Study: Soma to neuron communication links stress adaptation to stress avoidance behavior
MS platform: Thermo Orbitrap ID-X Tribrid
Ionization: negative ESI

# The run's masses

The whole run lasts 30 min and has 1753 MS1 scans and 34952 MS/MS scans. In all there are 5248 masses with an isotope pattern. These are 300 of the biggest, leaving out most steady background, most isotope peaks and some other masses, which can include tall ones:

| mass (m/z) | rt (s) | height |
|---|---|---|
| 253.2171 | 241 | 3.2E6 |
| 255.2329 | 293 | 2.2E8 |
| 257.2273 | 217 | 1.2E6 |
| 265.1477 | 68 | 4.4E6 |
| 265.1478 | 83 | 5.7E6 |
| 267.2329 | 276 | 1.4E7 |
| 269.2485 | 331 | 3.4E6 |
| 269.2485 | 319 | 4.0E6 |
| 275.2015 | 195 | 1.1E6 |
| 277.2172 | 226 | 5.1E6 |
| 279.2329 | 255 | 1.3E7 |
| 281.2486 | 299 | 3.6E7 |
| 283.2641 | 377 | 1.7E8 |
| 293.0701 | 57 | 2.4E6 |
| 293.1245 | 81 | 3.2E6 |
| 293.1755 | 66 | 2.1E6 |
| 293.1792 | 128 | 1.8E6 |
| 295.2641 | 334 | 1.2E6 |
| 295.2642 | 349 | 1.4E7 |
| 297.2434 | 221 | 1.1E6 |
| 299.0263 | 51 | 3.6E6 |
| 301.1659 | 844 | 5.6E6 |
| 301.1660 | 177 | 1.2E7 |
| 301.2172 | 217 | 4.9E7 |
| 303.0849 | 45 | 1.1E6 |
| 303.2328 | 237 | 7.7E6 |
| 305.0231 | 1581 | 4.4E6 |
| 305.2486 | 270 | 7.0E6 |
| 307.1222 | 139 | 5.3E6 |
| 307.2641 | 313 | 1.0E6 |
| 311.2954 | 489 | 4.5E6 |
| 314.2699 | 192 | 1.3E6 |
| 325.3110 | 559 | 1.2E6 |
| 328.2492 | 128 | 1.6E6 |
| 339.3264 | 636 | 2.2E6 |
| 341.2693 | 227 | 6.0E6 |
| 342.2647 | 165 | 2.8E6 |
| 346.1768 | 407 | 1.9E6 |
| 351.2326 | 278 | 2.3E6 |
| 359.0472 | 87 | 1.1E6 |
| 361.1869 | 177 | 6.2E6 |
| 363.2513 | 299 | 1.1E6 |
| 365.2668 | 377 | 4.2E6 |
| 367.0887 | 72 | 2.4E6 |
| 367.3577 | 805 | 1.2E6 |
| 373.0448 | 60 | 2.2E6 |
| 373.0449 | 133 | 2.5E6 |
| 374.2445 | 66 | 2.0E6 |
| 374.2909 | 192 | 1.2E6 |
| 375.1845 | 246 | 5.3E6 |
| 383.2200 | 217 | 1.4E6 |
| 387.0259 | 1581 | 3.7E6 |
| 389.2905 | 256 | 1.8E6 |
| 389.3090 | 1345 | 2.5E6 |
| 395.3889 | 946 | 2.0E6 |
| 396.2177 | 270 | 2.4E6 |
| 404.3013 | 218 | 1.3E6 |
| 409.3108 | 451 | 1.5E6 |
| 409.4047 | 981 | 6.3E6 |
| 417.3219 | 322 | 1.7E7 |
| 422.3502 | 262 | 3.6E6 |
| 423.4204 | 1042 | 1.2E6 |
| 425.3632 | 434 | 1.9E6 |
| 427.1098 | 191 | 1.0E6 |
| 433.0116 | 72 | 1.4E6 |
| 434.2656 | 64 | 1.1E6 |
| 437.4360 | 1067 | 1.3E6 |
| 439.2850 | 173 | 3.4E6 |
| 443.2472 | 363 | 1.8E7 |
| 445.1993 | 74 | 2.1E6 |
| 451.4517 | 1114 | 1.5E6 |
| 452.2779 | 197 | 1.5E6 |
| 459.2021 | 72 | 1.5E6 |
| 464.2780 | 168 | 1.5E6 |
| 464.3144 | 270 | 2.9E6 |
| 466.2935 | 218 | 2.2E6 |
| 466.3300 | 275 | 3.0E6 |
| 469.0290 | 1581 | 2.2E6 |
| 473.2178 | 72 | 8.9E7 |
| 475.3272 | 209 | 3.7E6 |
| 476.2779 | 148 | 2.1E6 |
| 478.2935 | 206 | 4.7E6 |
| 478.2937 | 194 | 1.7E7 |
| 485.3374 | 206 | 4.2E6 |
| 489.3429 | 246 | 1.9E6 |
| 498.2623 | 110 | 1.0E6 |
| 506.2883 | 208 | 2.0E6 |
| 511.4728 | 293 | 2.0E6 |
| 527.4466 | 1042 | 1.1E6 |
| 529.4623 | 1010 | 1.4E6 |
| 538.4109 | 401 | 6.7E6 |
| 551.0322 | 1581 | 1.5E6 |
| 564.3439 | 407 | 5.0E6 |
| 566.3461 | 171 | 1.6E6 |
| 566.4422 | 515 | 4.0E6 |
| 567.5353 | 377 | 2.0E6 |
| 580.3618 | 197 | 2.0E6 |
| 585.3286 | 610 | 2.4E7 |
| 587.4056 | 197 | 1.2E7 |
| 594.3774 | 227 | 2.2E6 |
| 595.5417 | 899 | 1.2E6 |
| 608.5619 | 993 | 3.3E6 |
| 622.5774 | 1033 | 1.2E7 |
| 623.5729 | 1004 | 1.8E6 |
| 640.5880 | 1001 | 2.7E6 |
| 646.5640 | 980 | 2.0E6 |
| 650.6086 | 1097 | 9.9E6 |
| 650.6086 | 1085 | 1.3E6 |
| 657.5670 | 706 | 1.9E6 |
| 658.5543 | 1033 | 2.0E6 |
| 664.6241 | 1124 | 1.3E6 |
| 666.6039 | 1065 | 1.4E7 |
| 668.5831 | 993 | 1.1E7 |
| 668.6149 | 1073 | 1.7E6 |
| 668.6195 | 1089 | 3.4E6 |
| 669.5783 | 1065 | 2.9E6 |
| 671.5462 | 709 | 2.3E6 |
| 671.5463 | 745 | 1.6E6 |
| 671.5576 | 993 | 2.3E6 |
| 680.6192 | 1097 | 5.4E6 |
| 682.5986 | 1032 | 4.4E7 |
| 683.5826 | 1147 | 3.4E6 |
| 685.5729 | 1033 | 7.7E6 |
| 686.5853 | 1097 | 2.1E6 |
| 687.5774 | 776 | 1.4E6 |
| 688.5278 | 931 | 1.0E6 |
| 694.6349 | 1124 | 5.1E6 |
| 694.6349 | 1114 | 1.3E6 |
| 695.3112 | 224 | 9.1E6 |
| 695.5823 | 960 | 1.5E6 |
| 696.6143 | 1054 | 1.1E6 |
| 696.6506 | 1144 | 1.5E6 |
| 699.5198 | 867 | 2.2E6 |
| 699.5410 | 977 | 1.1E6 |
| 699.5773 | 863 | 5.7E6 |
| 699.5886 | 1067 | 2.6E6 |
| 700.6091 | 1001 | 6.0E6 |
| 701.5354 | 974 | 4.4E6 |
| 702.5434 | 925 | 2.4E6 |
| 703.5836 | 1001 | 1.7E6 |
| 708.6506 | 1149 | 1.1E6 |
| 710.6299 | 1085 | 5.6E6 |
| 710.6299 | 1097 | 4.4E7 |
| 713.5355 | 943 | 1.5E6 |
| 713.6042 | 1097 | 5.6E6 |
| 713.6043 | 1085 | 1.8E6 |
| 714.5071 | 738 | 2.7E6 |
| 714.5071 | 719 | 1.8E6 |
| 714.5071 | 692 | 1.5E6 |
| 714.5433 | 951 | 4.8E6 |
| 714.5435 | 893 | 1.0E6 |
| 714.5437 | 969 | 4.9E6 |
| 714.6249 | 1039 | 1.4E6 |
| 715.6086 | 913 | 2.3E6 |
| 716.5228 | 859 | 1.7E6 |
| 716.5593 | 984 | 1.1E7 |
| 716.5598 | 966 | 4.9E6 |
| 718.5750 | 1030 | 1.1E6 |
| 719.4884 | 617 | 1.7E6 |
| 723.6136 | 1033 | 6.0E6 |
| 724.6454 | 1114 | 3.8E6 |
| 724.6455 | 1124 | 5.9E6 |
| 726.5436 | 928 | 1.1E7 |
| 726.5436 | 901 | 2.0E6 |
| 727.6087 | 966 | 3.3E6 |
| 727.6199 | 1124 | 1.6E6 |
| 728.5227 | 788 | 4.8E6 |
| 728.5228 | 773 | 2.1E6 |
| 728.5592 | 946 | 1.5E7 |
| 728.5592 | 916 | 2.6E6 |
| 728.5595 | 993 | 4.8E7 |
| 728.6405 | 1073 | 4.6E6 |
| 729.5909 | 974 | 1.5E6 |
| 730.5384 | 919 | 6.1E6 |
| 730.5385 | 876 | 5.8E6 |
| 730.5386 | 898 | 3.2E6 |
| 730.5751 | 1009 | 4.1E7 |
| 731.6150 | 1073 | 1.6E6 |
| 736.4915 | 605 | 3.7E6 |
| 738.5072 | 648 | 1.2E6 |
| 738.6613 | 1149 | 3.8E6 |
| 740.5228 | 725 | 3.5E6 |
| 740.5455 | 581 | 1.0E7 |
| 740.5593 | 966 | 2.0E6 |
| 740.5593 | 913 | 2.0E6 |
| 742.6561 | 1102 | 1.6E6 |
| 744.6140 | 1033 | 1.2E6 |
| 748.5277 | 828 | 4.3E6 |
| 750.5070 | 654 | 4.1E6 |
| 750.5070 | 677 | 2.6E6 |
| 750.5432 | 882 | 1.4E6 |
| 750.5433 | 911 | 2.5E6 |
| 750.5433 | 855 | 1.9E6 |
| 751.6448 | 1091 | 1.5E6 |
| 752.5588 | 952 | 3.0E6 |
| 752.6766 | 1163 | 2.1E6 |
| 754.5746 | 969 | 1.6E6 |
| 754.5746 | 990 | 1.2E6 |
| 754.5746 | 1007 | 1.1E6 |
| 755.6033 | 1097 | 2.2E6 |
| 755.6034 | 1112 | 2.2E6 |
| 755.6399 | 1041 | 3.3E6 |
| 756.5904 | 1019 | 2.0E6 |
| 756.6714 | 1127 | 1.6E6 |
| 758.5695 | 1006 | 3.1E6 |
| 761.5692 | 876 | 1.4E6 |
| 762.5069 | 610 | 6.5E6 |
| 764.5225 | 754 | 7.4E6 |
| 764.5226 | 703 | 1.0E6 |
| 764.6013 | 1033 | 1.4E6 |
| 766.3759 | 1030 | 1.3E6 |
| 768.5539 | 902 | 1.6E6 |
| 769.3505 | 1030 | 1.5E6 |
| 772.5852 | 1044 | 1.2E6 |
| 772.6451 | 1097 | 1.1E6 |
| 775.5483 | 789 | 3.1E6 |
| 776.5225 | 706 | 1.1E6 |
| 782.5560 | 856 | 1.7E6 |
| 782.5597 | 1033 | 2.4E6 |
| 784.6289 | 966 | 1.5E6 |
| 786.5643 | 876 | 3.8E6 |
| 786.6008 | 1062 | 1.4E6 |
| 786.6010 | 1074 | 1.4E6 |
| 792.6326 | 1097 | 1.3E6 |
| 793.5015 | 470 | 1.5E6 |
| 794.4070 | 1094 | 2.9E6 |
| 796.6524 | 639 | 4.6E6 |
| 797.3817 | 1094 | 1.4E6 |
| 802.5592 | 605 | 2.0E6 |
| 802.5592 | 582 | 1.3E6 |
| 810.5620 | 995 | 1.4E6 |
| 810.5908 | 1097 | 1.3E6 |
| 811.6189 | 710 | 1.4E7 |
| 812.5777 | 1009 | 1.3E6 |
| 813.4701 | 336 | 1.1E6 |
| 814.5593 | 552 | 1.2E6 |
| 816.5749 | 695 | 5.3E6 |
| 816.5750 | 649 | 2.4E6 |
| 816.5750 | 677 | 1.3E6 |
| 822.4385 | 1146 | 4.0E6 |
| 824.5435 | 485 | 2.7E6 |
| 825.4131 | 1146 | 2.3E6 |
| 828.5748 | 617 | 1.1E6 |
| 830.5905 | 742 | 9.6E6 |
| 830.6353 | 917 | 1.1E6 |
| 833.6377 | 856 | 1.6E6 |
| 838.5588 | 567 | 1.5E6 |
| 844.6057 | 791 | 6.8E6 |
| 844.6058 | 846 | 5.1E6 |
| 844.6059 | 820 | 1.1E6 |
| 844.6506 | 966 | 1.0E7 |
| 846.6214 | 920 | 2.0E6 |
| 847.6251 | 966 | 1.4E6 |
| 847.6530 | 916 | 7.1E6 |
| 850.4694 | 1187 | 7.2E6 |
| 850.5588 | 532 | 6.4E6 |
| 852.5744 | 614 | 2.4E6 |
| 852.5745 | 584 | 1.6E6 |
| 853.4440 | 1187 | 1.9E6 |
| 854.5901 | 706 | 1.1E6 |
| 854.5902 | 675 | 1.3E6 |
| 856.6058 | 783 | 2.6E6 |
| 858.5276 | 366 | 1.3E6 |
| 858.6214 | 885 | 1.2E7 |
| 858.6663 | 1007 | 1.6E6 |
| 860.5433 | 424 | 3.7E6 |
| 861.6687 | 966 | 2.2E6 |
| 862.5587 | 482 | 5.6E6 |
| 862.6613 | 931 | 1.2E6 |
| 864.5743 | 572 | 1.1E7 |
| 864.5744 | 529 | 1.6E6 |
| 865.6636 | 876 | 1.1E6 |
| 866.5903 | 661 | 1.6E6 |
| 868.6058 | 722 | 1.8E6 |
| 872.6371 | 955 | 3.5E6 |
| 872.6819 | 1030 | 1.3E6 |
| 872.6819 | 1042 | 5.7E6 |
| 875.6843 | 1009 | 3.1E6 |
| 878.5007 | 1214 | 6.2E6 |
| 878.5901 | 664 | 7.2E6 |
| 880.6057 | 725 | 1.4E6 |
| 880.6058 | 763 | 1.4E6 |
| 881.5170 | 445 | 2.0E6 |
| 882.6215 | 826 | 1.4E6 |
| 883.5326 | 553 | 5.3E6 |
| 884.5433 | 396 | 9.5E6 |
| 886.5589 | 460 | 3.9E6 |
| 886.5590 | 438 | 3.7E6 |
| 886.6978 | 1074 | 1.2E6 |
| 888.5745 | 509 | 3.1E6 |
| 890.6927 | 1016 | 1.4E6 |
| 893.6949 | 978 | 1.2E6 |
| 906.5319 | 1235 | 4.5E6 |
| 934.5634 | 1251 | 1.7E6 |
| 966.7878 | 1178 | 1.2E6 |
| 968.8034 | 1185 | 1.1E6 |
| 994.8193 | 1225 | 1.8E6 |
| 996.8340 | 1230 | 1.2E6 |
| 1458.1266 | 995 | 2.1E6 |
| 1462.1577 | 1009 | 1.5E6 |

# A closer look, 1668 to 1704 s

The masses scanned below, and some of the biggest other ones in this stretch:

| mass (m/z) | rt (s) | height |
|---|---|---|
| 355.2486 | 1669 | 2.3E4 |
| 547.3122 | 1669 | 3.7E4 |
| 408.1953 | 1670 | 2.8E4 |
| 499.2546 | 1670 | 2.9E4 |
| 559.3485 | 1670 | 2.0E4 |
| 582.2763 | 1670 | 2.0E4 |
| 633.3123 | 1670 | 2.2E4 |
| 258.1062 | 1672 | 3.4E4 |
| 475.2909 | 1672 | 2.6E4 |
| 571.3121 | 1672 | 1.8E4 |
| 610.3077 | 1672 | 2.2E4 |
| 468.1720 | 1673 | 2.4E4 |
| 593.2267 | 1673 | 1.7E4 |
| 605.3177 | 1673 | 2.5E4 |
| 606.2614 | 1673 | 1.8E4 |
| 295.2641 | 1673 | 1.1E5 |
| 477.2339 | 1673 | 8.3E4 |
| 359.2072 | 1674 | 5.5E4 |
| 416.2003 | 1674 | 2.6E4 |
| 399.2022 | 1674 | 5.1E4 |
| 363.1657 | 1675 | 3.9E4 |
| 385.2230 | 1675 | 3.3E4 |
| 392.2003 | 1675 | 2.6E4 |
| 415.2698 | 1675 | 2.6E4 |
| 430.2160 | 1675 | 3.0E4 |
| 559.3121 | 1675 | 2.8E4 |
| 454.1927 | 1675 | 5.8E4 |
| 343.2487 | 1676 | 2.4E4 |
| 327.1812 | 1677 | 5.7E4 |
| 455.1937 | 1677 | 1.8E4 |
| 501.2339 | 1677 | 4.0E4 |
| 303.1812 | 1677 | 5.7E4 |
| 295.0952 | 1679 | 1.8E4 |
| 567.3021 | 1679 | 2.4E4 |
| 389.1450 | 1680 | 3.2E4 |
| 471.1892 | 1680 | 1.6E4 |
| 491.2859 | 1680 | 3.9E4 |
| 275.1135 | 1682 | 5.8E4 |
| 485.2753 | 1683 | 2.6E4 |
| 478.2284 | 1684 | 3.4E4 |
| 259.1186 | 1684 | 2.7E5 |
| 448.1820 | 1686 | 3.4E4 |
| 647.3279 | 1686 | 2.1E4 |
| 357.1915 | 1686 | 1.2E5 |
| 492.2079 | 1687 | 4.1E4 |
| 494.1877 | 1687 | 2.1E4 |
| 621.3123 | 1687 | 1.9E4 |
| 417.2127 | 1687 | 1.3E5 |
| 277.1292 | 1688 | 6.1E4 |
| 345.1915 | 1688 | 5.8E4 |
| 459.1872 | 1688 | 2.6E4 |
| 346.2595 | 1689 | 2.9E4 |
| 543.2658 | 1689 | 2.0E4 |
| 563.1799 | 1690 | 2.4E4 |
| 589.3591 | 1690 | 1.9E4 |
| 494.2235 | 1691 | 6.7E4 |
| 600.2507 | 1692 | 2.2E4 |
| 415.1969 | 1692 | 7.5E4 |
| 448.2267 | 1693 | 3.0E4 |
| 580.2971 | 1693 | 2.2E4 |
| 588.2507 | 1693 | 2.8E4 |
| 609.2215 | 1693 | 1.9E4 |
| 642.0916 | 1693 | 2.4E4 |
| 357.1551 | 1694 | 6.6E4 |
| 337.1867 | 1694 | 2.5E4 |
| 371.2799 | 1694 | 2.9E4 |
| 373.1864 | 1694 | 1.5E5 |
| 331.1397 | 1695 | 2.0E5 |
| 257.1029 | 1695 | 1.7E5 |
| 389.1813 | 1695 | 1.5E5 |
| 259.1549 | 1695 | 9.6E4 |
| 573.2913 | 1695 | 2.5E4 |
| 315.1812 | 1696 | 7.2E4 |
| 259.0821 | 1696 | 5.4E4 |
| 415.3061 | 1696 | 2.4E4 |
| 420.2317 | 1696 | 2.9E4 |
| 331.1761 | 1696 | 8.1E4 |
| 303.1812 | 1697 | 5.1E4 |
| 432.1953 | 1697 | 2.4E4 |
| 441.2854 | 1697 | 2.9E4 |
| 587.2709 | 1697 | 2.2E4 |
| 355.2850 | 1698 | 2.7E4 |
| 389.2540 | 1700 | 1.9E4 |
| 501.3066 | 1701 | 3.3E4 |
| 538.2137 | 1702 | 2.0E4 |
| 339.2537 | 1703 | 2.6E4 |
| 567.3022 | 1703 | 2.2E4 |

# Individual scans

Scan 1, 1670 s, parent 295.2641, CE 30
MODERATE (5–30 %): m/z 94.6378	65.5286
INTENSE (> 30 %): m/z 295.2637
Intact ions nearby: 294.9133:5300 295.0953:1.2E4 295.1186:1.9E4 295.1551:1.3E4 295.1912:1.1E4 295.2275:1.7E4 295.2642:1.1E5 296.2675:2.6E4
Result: Tentative composition C19H35O2-. This scan alone may not settle the call.

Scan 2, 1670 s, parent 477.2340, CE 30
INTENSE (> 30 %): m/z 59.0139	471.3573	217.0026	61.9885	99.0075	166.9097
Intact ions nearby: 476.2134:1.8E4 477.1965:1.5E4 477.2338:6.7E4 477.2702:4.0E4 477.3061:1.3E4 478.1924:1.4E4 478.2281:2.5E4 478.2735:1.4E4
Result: Tentative composition C22H37O11-. This scan alone may not settle the call. Much of the strong signal is not assigned to this ion. The spectrum may be mixed.

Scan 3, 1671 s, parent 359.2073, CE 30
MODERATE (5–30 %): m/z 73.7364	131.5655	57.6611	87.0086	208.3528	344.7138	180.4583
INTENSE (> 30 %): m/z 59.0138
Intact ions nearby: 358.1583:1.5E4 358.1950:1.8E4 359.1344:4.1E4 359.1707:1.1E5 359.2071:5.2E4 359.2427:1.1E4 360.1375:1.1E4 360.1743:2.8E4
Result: Tentative composition C18H31O7-. Estimated probability 0.87. The spectrum may be mixed.
Peaks: m/z 59.0138 C2H3O2-; m/z 87.0086 C3H3O3-

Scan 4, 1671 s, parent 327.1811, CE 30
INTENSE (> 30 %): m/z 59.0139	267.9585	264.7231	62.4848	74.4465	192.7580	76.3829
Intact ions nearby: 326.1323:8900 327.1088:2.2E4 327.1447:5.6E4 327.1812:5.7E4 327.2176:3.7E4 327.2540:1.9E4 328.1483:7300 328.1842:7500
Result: Tentative composition C17H27O6-. This scan alone may not settle the call. Much of the strong signal is not assigned to this ion. The spectrum may be mixed.

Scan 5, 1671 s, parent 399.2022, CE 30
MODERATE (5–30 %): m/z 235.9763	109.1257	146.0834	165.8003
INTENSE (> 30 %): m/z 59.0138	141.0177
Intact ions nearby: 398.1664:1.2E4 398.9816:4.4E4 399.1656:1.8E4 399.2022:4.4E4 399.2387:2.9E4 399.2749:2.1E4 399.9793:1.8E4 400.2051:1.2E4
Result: Tentative composition C20H31O8-. This scan alone may not settle the call. Much of the strong signal is not assigned to this ion. The spectrum may be mixed.

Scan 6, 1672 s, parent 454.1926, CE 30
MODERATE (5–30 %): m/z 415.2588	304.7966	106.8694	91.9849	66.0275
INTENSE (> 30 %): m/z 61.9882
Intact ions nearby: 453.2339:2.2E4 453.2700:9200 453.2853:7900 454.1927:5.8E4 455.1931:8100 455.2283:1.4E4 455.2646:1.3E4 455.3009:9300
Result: Tentative formulas, best first: C18H32NO12-, score 0.25.

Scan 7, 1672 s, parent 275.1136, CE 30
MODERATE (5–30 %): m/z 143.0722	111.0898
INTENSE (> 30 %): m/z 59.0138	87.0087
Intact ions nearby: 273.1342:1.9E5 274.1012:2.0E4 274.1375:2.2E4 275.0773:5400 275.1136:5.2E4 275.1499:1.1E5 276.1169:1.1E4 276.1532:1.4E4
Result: Tentative composition C12H19O7-. Estimated probability 0.57. The spectrum may be mixed.
Peaks: m/z 59.0138 C2H3O2-; m/z 87.0087 C3H3O3-; m/z 143.0722 C7H11O3-

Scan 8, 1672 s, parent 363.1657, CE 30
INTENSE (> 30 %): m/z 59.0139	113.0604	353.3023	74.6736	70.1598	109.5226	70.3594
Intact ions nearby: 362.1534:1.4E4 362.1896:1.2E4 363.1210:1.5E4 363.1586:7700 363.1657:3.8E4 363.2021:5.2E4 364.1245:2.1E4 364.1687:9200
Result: Tentative composition C16H27O9-. Much of the strong signal is not assigned to this ion. The spectrum may be mixed.

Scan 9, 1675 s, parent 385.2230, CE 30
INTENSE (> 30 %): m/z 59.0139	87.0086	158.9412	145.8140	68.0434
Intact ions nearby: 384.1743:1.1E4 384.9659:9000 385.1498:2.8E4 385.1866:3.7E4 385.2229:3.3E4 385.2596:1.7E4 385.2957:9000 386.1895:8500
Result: Tentative composition C20H33O7-. Another ion of the same compound would help confirm this. Estimated probability 0.89. The spectrum may be mixed.
Peaks: m/z 59.0139 C2H3O2-; m/z 87.0086 C3H3O3-

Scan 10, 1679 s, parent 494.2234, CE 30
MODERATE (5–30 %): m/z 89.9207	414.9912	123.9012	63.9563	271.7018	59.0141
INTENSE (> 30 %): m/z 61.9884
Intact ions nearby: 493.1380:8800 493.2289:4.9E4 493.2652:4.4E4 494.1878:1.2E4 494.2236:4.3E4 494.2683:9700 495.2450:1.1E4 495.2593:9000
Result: Tentative formulas, best first: C21H36NO12-, score 0.48.

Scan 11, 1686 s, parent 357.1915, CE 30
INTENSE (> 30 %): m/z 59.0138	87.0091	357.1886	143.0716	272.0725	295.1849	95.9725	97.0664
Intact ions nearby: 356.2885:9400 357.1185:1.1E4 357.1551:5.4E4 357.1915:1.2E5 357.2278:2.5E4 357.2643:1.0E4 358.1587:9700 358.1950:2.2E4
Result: Composition C18H29O7-; not identified further. Estimated probability 0.99.
Peaks: m/z 59.0138 C2H3O2-; m/z 87.0091 C3H3O3-; m/z 97.0664 C6H9O-; m/z 143.0716 C7H11O3-; m/z 357.1886 C18H29O7- (precursor)

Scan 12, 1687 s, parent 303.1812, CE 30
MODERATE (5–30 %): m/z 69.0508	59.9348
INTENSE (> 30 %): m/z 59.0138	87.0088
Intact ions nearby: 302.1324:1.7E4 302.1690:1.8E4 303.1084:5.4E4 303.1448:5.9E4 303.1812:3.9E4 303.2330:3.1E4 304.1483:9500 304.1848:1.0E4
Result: Composition C15H27O6-; not identified further. Estimated probability 0.91.
Peaks: m/z 59.0138 C2H3O2-; m/z 87.0088 C3H3O3-

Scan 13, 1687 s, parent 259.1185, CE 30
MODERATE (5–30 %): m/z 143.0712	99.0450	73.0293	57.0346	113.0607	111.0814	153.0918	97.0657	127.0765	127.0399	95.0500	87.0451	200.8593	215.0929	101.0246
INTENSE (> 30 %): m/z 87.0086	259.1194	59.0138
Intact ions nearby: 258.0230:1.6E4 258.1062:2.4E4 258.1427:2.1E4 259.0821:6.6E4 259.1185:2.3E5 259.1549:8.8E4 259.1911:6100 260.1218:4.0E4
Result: Composition C12H19O6-; not identified further. Estimated probability 1.00.
Peaks: m/z 57.0346 C3H5O-; m/z 59.0138 C2H3O2-; m/z 73.0293 C3H5O2-; m/z 87.0086 C3H3O3-; m/z 87.0451 C4H7O2-; m/z 95.0500 C6H7O-; m/z 97.0657 C6H9O-; m/z 99.0450 C5H7O2-; m/z 101.0246 C4H5O3-; m/z 111.0814 C7H11O-; m/z 113.0607 C6H9O2-; m/z 127.0399 C6H7O3-; m/z 127.0765 C7H11O2-; m/z 143.0712 C7H11O3-; m/z 153.0918 C9H13O2-; m/z 215.0929 C10H15O5-; m/z 259.1194 C12H19O6- (precursor)

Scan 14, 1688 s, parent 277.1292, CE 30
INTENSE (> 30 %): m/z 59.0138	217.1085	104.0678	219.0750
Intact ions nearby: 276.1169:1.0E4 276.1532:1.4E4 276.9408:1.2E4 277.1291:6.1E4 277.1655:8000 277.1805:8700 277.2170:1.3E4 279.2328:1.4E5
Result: Composition C12H21O7-; not identified further. Estimated probability 0.90.
Peaks: m/z 59.0138 C2H3O2-; m/z 217.1085 C10H17O5-

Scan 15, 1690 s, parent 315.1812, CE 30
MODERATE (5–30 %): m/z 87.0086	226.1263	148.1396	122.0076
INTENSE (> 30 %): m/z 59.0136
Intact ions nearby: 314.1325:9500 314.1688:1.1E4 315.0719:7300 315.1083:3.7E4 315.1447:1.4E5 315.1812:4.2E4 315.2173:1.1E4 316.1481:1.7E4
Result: Composition C16H27O6-; not identified further. Estimated probability 0.91.
Peaks: m/z 59.0136 C2H3O2-; m/z 87.0086 C3H3O3-

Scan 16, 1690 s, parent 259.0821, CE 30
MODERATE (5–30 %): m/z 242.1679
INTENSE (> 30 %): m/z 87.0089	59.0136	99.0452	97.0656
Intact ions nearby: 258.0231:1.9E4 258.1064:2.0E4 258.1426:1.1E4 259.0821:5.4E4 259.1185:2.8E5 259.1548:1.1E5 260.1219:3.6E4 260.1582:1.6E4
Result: Composition C11H15O7-; not identified further. Estimated probability 0.99.
Peaks: m/z 59.0136 C2H3O2-; m/z 87.0089 C3H3O3-; m/z 97.0656 C6H9O-; m/z 99.0452 C5H7O2-

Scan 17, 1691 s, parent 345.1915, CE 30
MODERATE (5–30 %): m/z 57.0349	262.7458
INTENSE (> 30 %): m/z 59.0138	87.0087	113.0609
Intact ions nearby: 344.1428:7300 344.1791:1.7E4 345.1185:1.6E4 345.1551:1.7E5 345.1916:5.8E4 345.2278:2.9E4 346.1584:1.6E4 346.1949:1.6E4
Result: Composition C17H29O7-; not identified further. Estimated probability 0.98.
Peaks: m/z 57.0349 C3H5O-; m/z 59.0138 C2H3O2-; m/z 87.0087 C3H3O3-; m/z 113.0609 C6H9O2-

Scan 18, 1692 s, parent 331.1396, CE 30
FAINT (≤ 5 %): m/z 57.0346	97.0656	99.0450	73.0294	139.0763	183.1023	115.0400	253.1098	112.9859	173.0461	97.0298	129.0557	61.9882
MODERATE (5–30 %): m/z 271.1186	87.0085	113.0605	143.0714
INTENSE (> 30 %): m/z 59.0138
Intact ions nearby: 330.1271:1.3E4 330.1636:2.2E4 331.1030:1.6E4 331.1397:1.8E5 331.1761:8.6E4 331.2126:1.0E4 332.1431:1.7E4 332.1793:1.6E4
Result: Composition C15H23O8-; not identified further. Estimated probability 1.00.
Peaks: m/z 57.0346 C3H5O-; m/z 59.0138 C2H3O2-; m/z 87.0085 C3H3O3-; m/z 113.0605 C6H9O2-; m/z 143.0714 C7H11O3-; m/z 271.1186 C13H19O6-

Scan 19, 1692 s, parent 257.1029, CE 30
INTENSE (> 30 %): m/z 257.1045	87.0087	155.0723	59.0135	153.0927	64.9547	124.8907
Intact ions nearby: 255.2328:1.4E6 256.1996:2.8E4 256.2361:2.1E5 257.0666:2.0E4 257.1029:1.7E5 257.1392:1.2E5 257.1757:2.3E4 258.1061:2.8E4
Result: Composition C12H17O6-; not identified further. Estimated probability 0.98.
Peaks: m/z 59.0135 C2H3O2-; m/z 87.0087 C3H3O3-; m/z 153.0927 C9H13O2-; m/z 155.0723 C8H11O3-; m/z 257.1045 C12H17O6- (precursor)

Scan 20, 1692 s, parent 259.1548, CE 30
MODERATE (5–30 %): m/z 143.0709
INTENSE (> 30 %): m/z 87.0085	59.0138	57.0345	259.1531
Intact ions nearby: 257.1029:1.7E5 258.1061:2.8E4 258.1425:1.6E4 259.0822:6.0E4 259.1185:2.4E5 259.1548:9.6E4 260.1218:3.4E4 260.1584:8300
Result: Composition C13H23O5-; not identified further. Estimated probability 0.99.
Peaks: m/z 57.0345 C3H5O-; m/z 59.0138 C2H3O2-; m/z 87.0085 C3H3O3-; m/z 143.0709 C7H11O3-; m/z 259.1531 C13H23O5- (precursor)

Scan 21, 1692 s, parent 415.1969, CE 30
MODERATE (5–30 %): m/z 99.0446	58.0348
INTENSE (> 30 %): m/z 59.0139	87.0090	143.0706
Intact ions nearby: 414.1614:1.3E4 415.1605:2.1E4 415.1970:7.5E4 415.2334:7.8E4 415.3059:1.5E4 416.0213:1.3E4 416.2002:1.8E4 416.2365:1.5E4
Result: Composition C20H31O9-; not identified further. Estimated probability 0.90.
Peaks: m/z 59.0139 C2H3O2-; m/z 87.0090 C3H3O3-; m/z 99.0446 C5H7O2-; m/z 143.0706 C7H11O3-

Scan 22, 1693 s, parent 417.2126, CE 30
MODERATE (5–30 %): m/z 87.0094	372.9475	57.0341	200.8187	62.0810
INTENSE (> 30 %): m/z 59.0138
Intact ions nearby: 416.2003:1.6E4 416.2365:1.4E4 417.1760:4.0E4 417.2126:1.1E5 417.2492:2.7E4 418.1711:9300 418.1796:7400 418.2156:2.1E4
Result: Composition C20H33O9-; not identified further. Estimated probability 0.97.
Peaks: m/z 57.0341 C3H5O-; m/z 59.0138 C2H3O2-; m/z 87.0094 C3H3O3-

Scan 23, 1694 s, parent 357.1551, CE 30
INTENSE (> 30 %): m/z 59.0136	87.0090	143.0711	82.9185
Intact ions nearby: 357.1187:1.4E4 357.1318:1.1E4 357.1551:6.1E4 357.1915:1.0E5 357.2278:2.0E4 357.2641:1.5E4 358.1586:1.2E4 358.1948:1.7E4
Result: Composition C17H25O8-; not identified further. Estimated probability 0.91.
Peaks: m/z 59.0136 C2H3O2-; m/z 87.0090 C3H3O3-; m/z 143.0711 C7H11O3-

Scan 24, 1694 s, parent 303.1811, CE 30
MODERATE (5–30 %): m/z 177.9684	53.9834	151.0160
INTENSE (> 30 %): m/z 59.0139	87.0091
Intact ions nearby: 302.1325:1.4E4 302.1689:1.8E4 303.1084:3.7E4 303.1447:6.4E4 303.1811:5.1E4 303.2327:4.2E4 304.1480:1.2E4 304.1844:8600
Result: Composition C15H27O6-; not identified further. Estimated probability 0.97.
Peaks: m/z 59.0139 C2H3O2-; m/z 87.0091 C3H3O3-

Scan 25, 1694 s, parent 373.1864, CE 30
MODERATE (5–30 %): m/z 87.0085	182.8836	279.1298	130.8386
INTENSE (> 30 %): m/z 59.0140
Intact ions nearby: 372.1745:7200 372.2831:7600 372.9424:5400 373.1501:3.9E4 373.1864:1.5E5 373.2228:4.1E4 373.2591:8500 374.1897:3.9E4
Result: Composition C18H29O8-; not identified further. Estimated probability 0.90.
Peaks: m/z 59.0140 C2H3O2-; m/z 87.0085 C3H3O3-

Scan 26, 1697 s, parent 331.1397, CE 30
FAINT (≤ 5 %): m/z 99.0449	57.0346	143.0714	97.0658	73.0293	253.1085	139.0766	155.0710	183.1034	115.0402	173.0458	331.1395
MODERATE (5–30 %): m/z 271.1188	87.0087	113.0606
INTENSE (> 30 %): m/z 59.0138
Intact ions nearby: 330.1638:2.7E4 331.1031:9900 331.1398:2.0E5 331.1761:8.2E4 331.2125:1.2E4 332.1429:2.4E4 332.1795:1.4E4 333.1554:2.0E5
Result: Composition C15H23O8-; not identified further. Estimated probability 1.00.
Peaks: m/z 57.0346 C3H5O-; m/z 59.0138 C2H3O2-; m/z 87.0087 C3H3O3-; m/z 99.0449 C5H7O2-; m/z 113.0606 C6H9O2-; m/z 271.1188 C13H19O6-; m/z 331.1395 C15H23O8- (precursor)

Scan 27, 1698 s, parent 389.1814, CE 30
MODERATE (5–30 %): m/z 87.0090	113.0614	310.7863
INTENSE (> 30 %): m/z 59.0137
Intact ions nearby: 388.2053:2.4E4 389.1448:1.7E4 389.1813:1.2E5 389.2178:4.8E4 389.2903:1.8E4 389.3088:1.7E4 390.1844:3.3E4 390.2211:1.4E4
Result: Composition C18H29O9-; not identified further. Estimated probability 0.98.
Peaks: m/z 59.0137 C2H3O2-; m/z 87.0090 C3H3O3-; m/z 113.0614 C6H9O2-

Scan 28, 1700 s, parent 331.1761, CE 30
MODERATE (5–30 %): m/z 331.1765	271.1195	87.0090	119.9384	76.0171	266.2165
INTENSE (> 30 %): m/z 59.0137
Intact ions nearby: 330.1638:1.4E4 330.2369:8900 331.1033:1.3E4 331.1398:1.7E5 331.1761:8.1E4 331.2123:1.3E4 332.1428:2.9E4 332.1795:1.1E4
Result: Composition C16H27O7-; not identified further. Estimated probability 0.98.
Peaks: m/z 59.0137 C2H3O2-; m/z 87.0090 C3H3O3-; m/z 271.1195 C13H19O6-; m/z 331.1765 C16H27O7- (precursor)

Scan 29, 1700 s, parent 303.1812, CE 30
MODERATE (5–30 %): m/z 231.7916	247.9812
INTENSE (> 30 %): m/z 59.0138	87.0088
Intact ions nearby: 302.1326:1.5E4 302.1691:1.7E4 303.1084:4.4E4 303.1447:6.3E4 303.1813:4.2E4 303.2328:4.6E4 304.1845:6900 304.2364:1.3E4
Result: Composition C15H27O6-; not identified further. Estimated probability 0.91.
Peaks: m/z 59.0138 C2H3O2-; m/z 87.0088 C3H3O3-

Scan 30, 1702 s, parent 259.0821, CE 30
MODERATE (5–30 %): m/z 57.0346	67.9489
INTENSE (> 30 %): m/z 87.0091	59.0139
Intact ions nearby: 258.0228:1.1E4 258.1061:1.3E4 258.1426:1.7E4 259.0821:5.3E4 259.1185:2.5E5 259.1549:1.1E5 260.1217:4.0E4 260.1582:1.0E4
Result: Composition C11H15O7-; not identified further. Estimated probability 0.94.
Possible structures for C11H16O7 [M-H]- (probability): CC(=O)C1(O)OC(C)C(O)(C(C)=O)C1(O)C(C)=O 0.26; CC(=O)OC1C(C)OC(O)(C(C)=O)C1(O)C(C)=O 0.17; CC(=O)OC1C(C)OC(O)(C(C)=O)C1OC(C)=O 0.04; none of these 0.53
Peaks: m/z 57.0346 C3H5O-; m/z 59.0139 C2H3O2-; m/z 87.0091 C3H3O3-

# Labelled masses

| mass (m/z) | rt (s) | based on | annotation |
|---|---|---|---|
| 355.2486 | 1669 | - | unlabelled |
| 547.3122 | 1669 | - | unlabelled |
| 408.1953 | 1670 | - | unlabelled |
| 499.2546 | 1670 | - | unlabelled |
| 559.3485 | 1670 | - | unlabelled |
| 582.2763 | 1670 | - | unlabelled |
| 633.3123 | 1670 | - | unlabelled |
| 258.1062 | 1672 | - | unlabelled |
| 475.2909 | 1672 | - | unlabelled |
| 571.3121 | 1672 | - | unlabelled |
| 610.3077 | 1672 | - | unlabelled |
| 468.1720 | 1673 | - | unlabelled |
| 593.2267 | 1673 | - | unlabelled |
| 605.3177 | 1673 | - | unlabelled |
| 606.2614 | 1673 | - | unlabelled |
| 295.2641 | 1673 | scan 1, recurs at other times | tentatively C19H35O2- (perhaps background, or a peak's tail) |
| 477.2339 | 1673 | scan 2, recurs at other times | tentatively C22H37O11- (the spectrum may be mixed) (perhaps background, or a peak's tail) |
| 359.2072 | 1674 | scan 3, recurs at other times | tentatively C18H31O7- (the spectrum may be mixed) (perhaps background, or a peak's tail) |
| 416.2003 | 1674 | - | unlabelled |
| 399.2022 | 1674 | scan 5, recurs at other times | tentatively C20H31O8- (the spectrum may be mixed) (perhaps background, or a peak's tail) |
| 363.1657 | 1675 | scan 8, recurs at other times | tentatively C16H27O9- (the spectrum may be mixed) (perhaps background, or a peak's tail) |
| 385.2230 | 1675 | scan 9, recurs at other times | tentatively C20H33O7- (the spectrum may be mixed) (perhaps background, or a peak's tail) |
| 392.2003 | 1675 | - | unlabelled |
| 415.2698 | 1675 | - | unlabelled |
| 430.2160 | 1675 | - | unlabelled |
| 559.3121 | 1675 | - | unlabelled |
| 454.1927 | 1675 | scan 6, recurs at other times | unlabelled (perhaps background, or a peak's tail) |
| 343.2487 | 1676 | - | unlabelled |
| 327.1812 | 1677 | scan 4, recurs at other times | tentatively C17H27O6- (the spectrum may be mixed) (perhaps background, or a peak's tail) |
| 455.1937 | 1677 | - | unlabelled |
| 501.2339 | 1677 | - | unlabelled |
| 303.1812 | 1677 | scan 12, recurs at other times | C15H27O6- (perhaps background, or a peak's tail) |
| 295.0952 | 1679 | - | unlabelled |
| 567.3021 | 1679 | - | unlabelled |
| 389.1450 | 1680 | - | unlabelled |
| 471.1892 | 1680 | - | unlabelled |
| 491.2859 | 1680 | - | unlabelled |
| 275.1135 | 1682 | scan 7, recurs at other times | tentatively C12H19O7- (the spectrum may be mixed) (perhaps background, or a peak's tail) |
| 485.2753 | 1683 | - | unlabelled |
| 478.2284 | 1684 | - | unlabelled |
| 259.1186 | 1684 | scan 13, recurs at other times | C12H19O6- (perhaps background, or a peak's tail) |
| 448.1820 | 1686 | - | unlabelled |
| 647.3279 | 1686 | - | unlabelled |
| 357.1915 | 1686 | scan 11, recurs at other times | C18H29O7- (perhaps background, or a peak's tail) |
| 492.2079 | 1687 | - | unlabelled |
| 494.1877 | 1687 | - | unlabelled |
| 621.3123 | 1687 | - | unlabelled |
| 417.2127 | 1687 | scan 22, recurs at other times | C20H33O9- (perhaps background, or a peak's tail) |
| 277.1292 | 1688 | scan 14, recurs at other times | C12H21O7- (perhaps background, or a peak's tail) |
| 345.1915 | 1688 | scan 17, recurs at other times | C17H29O7- (perhaps background, or a peak's tail) |
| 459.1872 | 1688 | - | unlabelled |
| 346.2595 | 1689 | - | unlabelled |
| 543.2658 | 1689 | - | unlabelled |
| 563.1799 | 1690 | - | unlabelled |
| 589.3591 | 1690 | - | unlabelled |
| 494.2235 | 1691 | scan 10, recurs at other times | unlabelled (perhaps background, or a peak's tail) |
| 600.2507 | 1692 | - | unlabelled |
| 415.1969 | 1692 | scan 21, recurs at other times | C20H31O9- (perhaps background, or a peak's tail) |
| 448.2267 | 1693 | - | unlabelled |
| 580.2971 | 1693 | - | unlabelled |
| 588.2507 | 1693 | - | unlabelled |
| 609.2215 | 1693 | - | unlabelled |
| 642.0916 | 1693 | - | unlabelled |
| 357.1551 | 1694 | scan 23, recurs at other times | C17H25O8- (perhaps background, or a peak's tail) |
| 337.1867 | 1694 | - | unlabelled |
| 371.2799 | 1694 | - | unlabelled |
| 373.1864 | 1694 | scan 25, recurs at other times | C18H29O8- (perhaps background, or a peak's tail) |
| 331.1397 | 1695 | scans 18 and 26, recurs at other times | C15H23O8- (perhaps background, or a peak's tail) |
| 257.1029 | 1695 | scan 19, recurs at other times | C12H17O6- (perhaps background, or a peak's tail) |
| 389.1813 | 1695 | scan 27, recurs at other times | C18H29O9- (perhaps background, or a peak's tail) |
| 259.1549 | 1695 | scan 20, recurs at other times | C13H23O5- (perhaps background, or a peak's tail) |
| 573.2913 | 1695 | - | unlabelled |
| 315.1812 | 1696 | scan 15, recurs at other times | C16H27O6- (perhaps background, or a peak's tail) |
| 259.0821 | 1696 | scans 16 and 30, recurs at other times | C11H15O7- (perhaps background, or a peak's tail) |
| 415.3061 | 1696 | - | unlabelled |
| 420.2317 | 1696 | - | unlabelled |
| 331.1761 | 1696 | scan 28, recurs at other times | C16H27O7- (perhaps background, or a peak's tail) |
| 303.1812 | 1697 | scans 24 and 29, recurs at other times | C15H27O6- (perhaps background, or a peak's tail) |
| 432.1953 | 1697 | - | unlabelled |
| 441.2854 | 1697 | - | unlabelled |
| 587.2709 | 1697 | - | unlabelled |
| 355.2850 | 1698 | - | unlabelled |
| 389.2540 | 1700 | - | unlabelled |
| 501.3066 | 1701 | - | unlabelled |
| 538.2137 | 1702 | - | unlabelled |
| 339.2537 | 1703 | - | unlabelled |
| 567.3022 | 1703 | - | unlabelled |